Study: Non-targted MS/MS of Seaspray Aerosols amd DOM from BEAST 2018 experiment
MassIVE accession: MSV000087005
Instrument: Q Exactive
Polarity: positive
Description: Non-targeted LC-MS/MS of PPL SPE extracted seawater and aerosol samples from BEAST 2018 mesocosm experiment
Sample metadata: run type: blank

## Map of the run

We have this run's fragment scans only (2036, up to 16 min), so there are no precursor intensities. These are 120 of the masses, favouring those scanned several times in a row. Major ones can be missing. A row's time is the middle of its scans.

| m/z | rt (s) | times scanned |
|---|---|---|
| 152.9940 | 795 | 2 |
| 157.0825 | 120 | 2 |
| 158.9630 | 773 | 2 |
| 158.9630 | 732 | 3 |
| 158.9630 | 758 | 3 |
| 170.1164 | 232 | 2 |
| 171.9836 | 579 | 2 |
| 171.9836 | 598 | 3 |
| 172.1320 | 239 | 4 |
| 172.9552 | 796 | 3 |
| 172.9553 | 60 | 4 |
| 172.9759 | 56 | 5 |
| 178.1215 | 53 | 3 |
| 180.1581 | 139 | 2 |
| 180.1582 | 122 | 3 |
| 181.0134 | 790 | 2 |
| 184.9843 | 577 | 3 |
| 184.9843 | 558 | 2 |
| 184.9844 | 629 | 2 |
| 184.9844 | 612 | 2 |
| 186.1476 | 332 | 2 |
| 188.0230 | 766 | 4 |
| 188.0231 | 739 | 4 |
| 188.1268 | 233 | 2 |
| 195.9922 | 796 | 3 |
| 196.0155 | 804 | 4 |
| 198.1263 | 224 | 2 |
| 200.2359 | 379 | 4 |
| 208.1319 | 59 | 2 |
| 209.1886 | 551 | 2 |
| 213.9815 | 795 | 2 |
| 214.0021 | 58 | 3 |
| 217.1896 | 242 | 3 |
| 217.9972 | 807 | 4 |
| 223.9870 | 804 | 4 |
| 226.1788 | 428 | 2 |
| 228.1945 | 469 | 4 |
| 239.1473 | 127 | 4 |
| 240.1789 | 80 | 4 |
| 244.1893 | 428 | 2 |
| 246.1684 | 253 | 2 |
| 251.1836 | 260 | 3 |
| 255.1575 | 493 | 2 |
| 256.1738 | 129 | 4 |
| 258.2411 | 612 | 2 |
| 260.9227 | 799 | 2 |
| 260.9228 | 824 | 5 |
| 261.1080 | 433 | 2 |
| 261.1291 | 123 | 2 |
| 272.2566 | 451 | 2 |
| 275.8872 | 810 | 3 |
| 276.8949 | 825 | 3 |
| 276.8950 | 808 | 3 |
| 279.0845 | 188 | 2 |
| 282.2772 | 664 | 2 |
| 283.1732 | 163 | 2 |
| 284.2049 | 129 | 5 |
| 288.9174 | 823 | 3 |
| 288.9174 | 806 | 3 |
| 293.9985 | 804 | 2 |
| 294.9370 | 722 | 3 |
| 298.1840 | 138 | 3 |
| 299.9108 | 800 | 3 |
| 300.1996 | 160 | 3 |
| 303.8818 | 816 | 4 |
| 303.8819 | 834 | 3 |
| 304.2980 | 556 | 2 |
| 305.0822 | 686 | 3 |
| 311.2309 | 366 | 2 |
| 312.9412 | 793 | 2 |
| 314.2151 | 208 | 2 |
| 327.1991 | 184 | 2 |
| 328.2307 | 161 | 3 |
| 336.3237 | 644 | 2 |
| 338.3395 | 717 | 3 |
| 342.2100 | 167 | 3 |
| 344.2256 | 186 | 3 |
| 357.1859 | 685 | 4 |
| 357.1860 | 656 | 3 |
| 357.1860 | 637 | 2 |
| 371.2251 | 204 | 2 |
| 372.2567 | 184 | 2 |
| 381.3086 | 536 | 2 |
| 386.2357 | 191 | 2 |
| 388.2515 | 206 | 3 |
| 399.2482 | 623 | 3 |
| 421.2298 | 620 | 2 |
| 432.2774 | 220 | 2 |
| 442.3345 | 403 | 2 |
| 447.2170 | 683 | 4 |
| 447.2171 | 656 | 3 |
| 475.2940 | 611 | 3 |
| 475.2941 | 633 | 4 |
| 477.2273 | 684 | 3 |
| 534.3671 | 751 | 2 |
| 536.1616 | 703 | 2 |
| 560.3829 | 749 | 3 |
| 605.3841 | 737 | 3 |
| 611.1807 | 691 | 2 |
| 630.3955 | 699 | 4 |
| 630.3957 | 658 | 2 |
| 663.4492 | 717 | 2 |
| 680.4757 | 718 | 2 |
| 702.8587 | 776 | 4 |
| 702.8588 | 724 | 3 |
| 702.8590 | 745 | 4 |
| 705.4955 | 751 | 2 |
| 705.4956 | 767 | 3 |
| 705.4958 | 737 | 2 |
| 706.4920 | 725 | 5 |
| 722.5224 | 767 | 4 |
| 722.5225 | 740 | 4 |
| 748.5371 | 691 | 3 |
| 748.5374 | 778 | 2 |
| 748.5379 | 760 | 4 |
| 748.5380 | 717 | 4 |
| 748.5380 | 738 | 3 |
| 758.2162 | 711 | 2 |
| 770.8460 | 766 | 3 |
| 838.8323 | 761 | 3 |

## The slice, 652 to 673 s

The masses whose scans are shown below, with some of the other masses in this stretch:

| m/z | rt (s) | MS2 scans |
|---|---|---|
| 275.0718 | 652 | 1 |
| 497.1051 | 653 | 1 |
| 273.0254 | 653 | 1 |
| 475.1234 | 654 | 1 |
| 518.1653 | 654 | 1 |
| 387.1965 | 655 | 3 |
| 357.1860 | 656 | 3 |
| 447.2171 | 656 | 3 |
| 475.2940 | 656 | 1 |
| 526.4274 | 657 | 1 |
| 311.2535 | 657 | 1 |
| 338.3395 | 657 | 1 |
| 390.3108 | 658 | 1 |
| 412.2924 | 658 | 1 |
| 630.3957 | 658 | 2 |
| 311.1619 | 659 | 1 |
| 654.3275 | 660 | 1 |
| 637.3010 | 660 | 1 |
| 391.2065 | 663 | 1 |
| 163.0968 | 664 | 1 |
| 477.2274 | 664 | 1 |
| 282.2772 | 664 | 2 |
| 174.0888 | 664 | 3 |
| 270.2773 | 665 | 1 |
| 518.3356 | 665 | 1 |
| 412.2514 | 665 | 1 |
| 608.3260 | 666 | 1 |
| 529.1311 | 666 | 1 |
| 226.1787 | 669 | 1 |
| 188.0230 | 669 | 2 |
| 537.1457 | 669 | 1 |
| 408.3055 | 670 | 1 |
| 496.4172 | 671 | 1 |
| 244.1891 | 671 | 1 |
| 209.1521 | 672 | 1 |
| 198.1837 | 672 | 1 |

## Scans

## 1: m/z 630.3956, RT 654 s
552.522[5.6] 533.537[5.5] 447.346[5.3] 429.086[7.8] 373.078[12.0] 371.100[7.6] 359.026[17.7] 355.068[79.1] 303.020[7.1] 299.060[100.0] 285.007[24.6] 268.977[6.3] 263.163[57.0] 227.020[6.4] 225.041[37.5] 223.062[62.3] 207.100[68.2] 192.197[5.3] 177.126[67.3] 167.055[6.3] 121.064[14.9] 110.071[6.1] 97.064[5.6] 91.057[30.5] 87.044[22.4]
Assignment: Ion formula probably C36H56NO8+. Confidence 0.56.
Peak formulas, by exact mass:
  87.044 C4H7O2+
  97.064 C6H9O+
  121.064 C8H9O+
  167.055 C5H11O6+
  177.126 C12H17O+
  207.100 C12H15O3+
  223.062 C14H9NO2+•
  225.041 C13H7NO3+•
  263.163 C16H23O3+

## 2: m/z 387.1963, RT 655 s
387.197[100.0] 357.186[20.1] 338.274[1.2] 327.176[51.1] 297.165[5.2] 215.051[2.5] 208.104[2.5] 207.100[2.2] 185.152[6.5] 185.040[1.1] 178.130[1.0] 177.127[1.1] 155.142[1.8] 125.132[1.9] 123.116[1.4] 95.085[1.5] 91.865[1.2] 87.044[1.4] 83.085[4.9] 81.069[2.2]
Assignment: Ion formula probably C17H32NaO8+. Confidence 0.70.
Peak formulas, by exact mass:
  81.069 C6H9+
  83.085 C6H11+
  185.152 C11H21O2+
  207.100 C12H15O3+
  215.051 C7H12NaO6+
  297.165 C14H26NaO5+ (C3H6O3 lost)
  327.176 C15H28NaO6+ (C2H4O2 lost)
  357.186 C16H30NaO7+ (CH2O lost)
  387.197 precursor

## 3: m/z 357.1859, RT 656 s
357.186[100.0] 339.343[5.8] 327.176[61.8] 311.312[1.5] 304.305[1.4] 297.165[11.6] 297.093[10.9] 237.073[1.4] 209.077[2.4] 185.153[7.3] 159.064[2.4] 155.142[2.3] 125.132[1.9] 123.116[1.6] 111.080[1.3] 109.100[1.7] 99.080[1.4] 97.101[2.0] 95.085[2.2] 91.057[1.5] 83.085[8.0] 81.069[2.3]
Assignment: Ion formula probably C16H30NaO7+. Confidence 0.62.
Peak formulas, by exact mass:
  83.085 C6H11+
  185.153 C11H21O2+
  297.165 C14H26NaO5+ (C2H4O2 lost)
  327.176 C15H28NaO6+ (CH2O lost)
  357.186 precursor

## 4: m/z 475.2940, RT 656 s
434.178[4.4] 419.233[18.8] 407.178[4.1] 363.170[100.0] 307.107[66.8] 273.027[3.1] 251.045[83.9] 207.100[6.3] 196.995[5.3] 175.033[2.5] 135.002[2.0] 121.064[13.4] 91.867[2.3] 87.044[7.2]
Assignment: [M+H]+ of C28H43O4P; best candidate, uncertain: bis(2,4-ditert-butylphenyl) hydrogen phosphate, CC(C)(C)c1ccc(OP(=O)(O)Oc2ccc(C(C)(C)C)cc2C(C)(C)C)c(C(C)(C)C)c1. Confidence 0.58. Class: Organic phosphoric acids and derivatives.
Peak formulas, by exact mass:
  121.064 C8H9O+
  251.045 C12H12O4P+
  307.107 C16H20O4P+
  363.170 C20H28O4P+
  419.233 C24H36O4P+ (C4H8 lost)
Candidates for C28H43O4P [M+H]+, with the chance of each:
  bis(2,4-ditert-butylphenyl) hydrogen phosphate, CC(C)(C)c1ccc(OP(=O)(O)Oc2ccc(C(C)(C)C)cc2C(C)(C)C)c(C(C)(C)C)c1 (0.58)
  not listed (0.42)

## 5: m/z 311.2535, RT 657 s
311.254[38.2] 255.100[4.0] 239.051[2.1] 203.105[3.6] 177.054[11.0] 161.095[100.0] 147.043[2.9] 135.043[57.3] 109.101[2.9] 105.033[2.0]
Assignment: Tentative formulas, best first: C17H36NaO3+, score 0.14. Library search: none.

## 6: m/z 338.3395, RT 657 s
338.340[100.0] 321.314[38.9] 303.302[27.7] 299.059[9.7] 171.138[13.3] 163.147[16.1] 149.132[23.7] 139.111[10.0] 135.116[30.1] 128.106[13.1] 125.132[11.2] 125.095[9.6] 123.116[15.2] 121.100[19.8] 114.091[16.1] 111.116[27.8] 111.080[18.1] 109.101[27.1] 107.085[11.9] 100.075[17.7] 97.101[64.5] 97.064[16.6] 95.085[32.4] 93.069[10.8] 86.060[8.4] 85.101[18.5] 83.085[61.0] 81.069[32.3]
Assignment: Ion C22H44NO+, likely [M+H]+ of C22H43NO; structure open. Confidence 0.97. Class: Fatty Acyls.
Peak formulas, by exact mass:
  81.069 C6H9+
  83.085 C6H11+
  85.101 C6H13+
  86.060 C4H8NO+
  93.069 C7H9+
  95.085 C7H11+
  97.064 C6H9O+
  97.101 C7H13+
  100.075 C5H10NO+
  107.085 C8H11+
  109.101 C8H13+
  111.080 C7H11O+
  111.116 C8H15+
  114.091 C6H12NO+
  121.100 C9H13+
  123.116 C9H15+
  125.095 C8H13O+
  125.132 C9H17+
  128.106 C7H14NO+
  135.116 C10H15+
  139.111 C9H15O+
  149.132 C11H17+
  163.147 C12H19+
  303.302 C22H39+ (H2O + NH3 lost)
  321.314 C22H41O+ (NH3 lost)
  338.340 precursor

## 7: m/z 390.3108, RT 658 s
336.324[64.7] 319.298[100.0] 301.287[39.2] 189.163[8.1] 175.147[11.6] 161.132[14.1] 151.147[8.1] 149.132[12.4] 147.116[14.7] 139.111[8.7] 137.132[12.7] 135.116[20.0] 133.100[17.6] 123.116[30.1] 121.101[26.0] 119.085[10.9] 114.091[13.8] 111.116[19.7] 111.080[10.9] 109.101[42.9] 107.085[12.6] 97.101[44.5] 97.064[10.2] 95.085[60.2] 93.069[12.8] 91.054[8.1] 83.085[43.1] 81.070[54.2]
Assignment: No confident formula. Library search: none.

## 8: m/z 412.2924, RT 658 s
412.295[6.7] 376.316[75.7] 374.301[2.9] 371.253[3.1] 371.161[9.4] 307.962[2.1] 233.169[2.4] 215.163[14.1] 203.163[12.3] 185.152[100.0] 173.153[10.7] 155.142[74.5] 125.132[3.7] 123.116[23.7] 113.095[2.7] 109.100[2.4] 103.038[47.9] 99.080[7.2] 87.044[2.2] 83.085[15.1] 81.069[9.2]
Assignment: Precursor loses HCl to 376.316. No confident formula. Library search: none.

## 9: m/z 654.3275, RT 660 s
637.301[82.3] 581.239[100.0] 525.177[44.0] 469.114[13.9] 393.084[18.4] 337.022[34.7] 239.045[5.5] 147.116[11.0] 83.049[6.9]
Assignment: [M+NH4]+ of C33H50O8P2; best candidate, uncertain: CC(C)(C)c1ccc(OP2(=O)OCC3(CO2)COP(=O)(Oc2ccc(C(C)(C)C)cc2C(C)(C)C)OC3)c(C(C)(C)C)c1. Confidence 0.66. Class: Organic phosphoric acids and derivatives.
Peak formulas, by exact mass:
  83.049 C5H7O+
  147.116 C11H15+
  239.045 C11H12O4P+
  337.022 C11H15O8P2+
  393.084 C15H23O8P2+
  469.114 C21H27O8P2+
  525.177 C25H35O8P2+
  581.239 C29H43O8P2+ (C4H11N lost)
  637.301 C33H51O8P2+ (NH3 lost)
Candidates for C33H50O8P2 [M+NH4]+, with the chance of each:
  CC(C)(C)c1ccc(OP2(=O)OCC3(CO2)COP(=O)(Oc2ccc(C(C)(C)C)cc2C(C)(C)C)OC3)c(C(C)(C)C)c1 (0.66)
  not listed (0.34)

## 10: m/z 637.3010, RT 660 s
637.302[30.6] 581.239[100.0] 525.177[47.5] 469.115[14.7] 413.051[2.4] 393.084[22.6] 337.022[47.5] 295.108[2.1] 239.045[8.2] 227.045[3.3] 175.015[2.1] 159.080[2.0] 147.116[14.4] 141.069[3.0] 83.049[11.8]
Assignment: Elutes with scan 9, and together they fit one molecule, C33H50O8P2, as [M+NH4]+ there and [M+H]+ here. [M+H]+ of C33H50O8P2; best candidate, uncertain: CC(C)(C)c1ccc(OP2(=O)OCC3(CO2)COP(=O)(Oc2ccc(C(C)(C)C)cc2C(C)(C)C)OC3)c(C(C)(C)C)c1. Confidence 0.64. Class: Organic phosphoric acids and derivatives.
Peak formulas, by exact mass:
  83.049 C5H7O+
  147.116 C11H15+
  239.045 C11H12O4P+
  337.022 C11H15O8P2+
  393.084 C15H23O8P2+
  469.115 C21H27O8P2+
  525.177 C25H35O8P2+
  581.239 C29H43O8P2+ (C4H8 lost)
  637.302 precursor
Candidates for C33H50O8P2 [M+H]+, with the chance of each:
  CC(C)(C)c1ccc(OP2(=O)OCC3(CO2)COP(=O)(Oc2ccc(C(C)(C)C)cc2C(C)(C)C)OC3)c(C(C)(C)C)c1 (0.64)
  not listed (0.36)

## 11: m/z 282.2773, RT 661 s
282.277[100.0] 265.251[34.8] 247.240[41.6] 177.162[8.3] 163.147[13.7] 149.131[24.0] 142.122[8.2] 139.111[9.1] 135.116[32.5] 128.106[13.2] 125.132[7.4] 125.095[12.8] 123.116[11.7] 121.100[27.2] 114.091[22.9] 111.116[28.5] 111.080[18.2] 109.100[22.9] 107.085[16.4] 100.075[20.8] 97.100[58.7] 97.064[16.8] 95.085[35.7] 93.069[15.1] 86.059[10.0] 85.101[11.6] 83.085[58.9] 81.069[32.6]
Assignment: A weak lead: FA 18:1 amide, C18H35NO, [M+H]+. Confidence 0.52.
Peak formulas, by exact mass:
  81.069 C6H9+
  83.085 C6H11+
  85.101 C6H13+
  86.059 C4H8NO+
  93.069 C7H9+
  95.085 C7H11+
  97.064 C6H9O+
  97.100 C7H13+
  100.075 C5H10NO+
  107.085 C8H11+
  109.100 C8H13+
  111.080 C7H11O+
  111.116 C8H15+
  114.091 C6H12NO+
  121.100 C9H13+
  123.116 C9H15+
  125.095 C8H13O+
  125.132 C9H17+
  128.106 C7H14NO+
  135.116 C10H15+
  139.111 C9H15O+
  142.122 C8H16NO+
  149.131 C11H17+
  247.240 C18H31+ (H2O + NH3 lost)
  265.251 C18H33O+ (NH3 lost)
  282.277 precursor

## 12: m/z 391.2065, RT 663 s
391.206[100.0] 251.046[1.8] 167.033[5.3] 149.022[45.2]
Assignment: Ion formula probably C20H32NaO6+. Confidence 0.67.
Peak formulas, by exact mass:
  149.022 C8H5O3+
  167.033 C8H7O4+
  391.206 precursor

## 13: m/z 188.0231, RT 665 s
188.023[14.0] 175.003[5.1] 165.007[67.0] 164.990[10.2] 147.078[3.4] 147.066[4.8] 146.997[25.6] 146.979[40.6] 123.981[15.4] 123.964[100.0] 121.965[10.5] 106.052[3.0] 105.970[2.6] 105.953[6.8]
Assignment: Probably not a sample metabolite as such: iron adduct ion, FeC5H12N2O2+. Confidence 0.81.

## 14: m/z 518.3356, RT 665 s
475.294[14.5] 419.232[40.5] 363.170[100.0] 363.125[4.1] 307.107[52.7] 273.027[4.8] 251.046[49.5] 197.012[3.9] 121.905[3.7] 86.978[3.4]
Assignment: Ion formula probably C30H49NO4P+. Confidence 0.70.
Peak formulas, by exact mass:
  251.046 C12H12O4P+
  307.107 C16H20O4P+
  363.170 C20H28O4P+
  419.232 C24H36O4P+ (C6H13N lost)
  475.294 C28H44O4P+ (C2H5N lost)

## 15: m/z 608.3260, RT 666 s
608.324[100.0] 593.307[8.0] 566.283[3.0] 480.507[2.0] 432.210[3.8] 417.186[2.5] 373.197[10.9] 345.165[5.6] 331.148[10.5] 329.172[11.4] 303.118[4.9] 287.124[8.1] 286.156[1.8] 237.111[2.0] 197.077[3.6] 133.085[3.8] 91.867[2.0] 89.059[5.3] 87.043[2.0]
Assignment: No confident formula. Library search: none.

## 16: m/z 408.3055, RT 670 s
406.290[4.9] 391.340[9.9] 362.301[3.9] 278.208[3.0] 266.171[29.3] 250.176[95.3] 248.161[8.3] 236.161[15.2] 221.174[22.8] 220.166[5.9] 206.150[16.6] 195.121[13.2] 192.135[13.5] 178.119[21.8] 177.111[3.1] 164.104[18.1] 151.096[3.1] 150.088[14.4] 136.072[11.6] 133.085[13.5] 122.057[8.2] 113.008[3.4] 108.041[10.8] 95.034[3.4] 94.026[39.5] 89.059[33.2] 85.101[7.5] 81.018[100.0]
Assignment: No confident formula. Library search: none.

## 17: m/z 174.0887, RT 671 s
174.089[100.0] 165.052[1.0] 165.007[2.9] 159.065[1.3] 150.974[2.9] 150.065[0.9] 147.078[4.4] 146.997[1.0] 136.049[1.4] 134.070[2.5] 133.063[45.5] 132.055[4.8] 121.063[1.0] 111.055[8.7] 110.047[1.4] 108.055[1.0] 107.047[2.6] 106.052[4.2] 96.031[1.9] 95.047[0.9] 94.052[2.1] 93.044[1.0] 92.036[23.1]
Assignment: No confident formula. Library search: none.

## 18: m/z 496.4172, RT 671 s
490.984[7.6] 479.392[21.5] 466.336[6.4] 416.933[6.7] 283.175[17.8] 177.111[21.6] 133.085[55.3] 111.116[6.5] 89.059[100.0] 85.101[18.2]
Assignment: [M+NH4]+ of C26H54O7; a weak lead is 3,6,9,12,15,18-Hexaoxadotriacontan-1-ol, CCCCCCCCCCCCCCOCCOCCOCCOCCOCCOCCO or something close to it. Confidence 0.56. Class: Organooxygen compounds.
Peak formulas, by exact mass:
  85.101 C6H13+
  111.116 C8H15+
  479.392 C26H55O7+ (NH3 lost)

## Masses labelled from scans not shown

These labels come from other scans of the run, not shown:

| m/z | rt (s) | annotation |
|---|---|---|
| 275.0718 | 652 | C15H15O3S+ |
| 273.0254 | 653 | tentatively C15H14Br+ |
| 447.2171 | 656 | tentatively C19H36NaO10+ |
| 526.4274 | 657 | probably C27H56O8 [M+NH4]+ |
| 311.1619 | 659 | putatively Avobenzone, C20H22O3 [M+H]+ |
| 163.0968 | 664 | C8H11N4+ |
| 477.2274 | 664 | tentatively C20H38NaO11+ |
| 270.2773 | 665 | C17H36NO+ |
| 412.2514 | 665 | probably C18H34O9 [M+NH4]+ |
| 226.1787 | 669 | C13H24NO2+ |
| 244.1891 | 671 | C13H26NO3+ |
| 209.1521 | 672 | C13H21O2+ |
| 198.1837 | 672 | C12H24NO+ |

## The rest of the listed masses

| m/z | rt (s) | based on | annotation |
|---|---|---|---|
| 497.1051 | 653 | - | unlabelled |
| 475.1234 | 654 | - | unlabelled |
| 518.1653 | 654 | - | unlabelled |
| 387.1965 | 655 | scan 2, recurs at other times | tentatively C17H32NaO8+ (perhaps background, or a peak's tail) |
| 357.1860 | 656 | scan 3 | tentatively C16H30NaO7+ |
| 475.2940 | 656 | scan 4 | tentatively bis(2,4-ditert-butylphenyl) hydrogen phosphate, C28H43O4P [M+H]+, usually a lab contaminant |
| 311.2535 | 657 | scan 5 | unlabelled |
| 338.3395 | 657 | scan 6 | probably C22H43NO [M+H]+ |
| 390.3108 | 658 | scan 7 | unlabelled |
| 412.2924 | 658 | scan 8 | unlabelled |
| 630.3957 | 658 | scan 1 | tentatively C36H56NO8+ |
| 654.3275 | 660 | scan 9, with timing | probably [M+NH4]+ of the molecule that gives 637.3010 (C33H50O8P2), usually a lab contaminant |
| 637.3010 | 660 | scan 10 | tentatively CC(C)(C)c1ccc(OP2(=O)OCC3(CO2)COP(=O)(Oc2ccc(C(C)(C)C)cc2C(C)(C)C)OC3)c(C(C)(C)C)c1, C33H50O8P2 [M+H]+, usually a lab contaminant |
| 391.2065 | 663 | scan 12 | tentatively C20H32NaO6+ |
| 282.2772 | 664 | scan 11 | tentatively FA 18:1 amide, C18H35NO [M+H]+, usually a lab contaminant |
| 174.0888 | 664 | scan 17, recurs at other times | unlabelled (perhaps background, or a peak's tail) |
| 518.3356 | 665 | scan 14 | tentatively C30H49NO4P+ |
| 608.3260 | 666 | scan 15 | unlabelled |
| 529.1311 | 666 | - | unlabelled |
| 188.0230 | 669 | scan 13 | probably an iron adduct ion |
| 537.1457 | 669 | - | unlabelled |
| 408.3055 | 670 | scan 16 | unlabelled |
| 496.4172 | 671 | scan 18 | tentatively 3,6,9,12,15,18-Hexaoxadotriacontan-1-ol or an isomer, C26H54O7 [M+NH4]+, usually a lab contaminant |

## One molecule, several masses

- At 660 s, 2 masses probably come from one molecule, tentatively CC(C)(C)c1ccc(OP2(=O)OCC3(CO2)COP(=O)(Oc2ccc(C(C)(C)C)cc2C(C)(C)C)OC3)c(C(C)(C)C)c1 (C33H50O8P2), usually a lab contaminant: 637.3010 [M+H]+ and 654.3275 [M+NH4]+.